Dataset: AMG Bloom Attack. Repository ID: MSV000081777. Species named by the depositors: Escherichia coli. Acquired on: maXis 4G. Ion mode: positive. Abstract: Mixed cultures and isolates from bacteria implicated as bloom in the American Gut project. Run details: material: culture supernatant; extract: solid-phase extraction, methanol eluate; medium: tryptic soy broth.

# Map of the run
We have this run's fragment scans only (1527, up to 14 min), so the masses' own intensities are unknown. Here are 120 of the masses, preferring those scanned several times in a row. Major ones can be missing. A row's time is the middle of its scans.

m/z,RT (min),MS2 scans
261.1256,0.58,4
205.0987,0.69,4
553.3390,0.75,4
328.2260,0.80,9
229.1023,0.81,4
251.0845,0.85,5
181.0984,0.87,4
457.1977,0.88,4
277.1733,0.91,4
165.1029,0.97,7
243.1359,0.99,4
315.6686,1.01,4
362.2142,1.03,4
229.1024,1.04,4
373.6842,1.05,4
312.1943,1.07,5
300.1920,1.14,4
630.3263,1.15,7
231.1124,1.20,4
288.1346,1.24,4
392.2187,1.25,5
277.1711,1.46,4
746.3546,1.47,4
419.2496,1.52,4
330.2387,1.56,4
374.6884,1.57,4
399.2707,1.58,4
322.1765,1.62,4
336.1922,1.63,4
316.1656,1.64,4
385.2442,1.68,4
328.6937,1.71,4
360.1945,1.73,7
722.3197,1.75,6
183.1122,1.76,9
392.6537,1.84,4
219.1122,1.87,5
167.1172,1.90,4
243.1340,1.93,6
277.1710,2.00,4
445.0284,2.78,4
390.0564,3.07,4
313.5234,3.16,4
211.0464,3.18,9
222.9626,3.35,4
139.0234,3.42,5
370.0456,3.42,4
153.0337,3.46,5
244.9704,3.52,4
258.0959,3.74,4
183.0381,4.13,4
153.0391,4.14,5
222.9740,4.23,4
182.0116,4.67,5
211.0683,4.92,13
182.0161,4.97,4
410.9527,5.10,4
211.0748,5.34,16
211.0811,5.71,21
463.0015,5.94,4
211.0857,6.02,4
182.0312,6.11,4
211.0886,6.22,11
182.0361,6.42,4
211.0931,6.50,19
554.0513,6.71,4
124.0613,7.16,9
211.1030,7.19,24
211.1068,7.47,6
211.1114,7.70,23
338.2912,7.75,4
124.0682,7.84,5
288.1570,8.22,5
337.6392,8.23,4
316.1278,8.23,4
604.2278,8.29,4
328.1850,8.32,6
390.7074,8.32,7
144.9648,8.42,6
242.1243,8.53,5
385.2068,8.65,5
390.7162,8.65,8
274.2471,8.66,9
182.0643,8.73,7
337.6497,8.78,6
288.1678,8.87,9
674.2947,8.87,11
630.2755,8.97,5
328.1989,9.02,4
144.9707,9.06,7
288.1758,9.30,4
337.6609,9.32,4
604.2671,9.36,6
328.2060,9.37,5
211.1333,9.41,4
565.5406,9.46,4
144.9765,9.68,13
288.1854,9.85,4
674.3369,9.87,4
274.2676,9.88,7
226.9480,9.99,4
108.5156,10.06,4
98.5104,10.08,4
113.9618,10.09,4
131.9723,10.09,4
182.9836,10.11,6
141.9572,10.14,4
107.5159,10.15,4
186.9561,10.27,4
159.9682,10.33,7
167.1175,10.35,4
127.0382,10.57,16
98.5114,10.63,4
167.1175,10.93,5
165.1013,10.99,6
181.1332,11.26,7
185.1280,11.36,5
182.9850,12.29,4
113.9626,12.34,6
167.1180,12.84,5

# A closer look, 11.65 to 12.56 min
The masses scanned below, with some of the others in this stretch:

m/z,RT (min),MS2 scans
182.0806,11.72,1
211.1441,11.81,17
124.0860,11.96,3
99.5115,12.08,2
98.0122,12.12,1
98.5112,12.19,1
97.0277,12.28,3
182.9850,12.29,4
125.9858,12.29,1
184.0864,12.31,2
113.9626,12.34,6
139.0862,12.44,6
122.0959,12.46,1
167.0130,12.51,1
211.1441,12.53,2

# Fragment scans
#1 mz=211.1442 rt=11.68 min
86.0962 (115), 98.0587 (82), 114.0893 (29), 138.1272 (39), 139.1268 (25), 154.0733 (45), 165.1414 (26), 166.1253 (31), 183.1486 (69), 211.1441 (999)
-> [M+H]+ of C11H18N2O2; a weak lead is Cyclo(proline-leucine), CC(C)CC1NC(=O)C2CCCN2C1=O or something close to it. Confidence 0.57. Likely class: Carboxylic acids and derivatives.
Peak formulas, by exact mass:
- 86.0962 C5H12N+
- 98.0587 C5H8NO+
- 138.1272 C9H16N+ (loss of C2H3NO2)
- 183.1486 C10H19N2O+ (loss of CO)
- 211.1441 precursor

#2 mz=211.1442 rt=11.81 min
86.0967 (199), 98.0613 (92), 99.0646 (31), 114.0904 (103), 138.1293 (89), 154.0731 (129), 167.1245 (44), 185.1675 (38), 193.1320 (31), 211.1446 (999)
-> [M+H]+ of C11H18N2O2; a weak lead is Cyclo(proline-leucine), CC(C)CC1NC(=O)C2CCCN2C1=O or something close to it. Confidence 0.65. Likely class: Carboxylic acids and derivatives.
Structure candidates for C11H18N2O2 [M+H]+, most likely first:
- 0.43 Cyclo(proline-leucine), CC(C)CC1NC(=O)C2CCCN2C1=O
- 0.09 CCCCC1NC(=O)C2CCCN2C1=O
- 0.48 something else
Peak formulas, by exact mass:
- 86.0967 C5H12N+
- 98.0613 C5H8NO+
- 114.0904 C6H12NO+ (loss of C5H7NO)
- 193.1320 C11H17N2O+ (loss of H2O)
- 211.1446 precursor

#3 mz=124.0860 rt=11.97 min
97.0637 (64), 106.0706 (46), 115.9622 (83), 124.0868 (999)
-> The ion is C6H10N3+. A better scan would help confirm this.

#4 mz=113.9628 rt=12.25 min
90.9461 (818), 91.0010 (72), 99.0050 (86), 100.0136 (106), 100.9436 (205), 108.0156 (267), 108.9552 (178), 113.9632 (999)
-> Reads as inorganic or metal-containing ion. Confidence 0.80.

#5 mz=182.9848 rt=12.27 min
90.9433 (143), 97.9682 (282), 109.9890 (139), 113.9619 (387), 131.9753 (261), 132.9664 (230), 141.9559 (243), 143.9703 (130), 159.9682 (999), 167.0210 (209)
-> Reads as inorganic or metal-containing ion. A better scan would help confirm this. Confidence 0.78.

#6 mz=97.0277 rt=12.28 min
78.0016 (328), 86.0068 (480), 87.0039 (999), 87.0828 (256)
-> Best ion formula, uncertain: C5H5O2+. A better scan would help confirm this. Some main peaks are unassigned, so the spectrum may be mixed.

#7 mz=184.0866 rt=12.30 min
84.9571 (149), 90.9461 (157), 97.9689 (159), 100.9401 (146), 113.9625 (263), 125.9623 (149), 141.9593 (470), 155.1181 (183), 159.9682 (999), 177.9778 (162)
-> No confident formula. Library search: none.

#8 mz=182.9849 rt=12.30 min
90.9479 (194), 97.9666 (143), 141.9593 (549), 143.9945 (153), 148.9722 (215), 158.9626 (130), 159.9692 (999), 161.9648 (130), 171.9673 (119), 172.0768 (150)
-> Reads as inorganic or metal-containing ion. A better scan would help confirm this. Confidence 0.78.

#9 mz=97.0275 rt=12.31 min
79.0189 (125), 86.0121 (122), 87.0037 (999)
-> Best ion formula, uncertain: C5H5O2+. A better scan would help confirm this.

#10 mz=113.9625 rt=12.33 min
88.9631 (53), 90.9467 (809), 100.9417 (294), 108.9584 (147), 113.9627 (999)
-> Reads as iron adduct ion (FeC2H4NO+). A better scan would help confirm this. Confidence 0.94.

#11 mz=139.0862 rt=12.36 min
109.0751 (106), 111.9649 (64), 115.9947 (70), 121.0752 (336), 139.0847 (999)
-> Likely formula C7H10N2O ([M+H]+, ion C7H11N2O+). Confidence 0.92.
Structure candidates for C7H10N2O [M+H]+, most likely first:
- 0.16 [2-(methylamino)-3-pyridinyl]methanol, CNc1ncccc1CO
- 0.08 (5-ethenyl-1-methylimidazol-2-yl)methanol, C=Cc1cnc(CO)n1C
- 0.07 (3-amino-2-methyl-4-pyridinyl)methanol, Cc1nccc(CO)c1N
- 0.04 (5,6-dimethylpyrazin-2-yl)methanol, Cc1ncc(CO)nc1C
- 0.65 something else
Peak formulas, by exact mass:
- 109.0751 C6H9N2+ (loss of CH2O)
- 121.0752 C7H9N2+ (loss of H2O)
- 139.0847 precursor

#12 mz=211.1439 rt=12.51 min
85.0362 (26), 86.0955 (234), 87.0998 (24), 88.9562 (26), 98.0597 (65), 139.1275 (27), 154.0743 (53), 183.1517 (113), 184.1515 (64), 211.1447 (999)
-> The ion is C11H19N2O2+. Confidence 0.93. Likely class: Carboxylic acids and derivatives.
Structure candidates for C11H18N2O2 [M+H]+, most likely first:
- 0.11 Cyclo(proline-leucine), CC(C)CC1NC(=O)C2CCCN2C1=O
- 0.89 something else
Peak formulas, by exact mass:
- 86.0955 C5H12N+
- 98.0597 C5H8NO+
- 211.1447 precursor

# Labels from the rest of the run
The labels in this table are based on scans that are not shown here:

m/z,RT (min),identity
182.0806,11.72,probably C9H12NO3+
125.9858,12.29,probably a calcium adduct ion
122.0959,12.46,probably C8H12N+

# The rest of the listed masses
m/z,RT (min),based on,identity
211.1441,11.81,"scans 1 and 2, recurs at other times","tentatively Cyclo(proline-leucine) or an isomer, C11H18N2O2 [M+H]+ (perhaps background, or a peak's tail)"
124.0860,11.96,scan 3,probably C6H10N3+
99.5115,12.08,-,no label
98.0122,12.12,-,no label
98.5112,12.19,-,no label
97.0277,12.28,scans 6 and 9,tentatively C5H5O2+ (the spectrum may be mixed)
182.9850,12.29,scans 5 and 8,probably an inorganic or metal-containing ion
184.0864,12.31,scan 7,no label
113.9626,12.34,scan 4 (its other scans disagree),probably an inorganic or metal-containing ion
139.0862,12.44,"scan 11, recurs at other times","probably C7H10N2O [M+H]+ (perhaps background, or a peak's tail)"
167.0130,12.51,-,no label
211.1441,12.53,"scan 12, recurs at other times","C11H19N2O2+ (perhaps background, or a peak's tail)"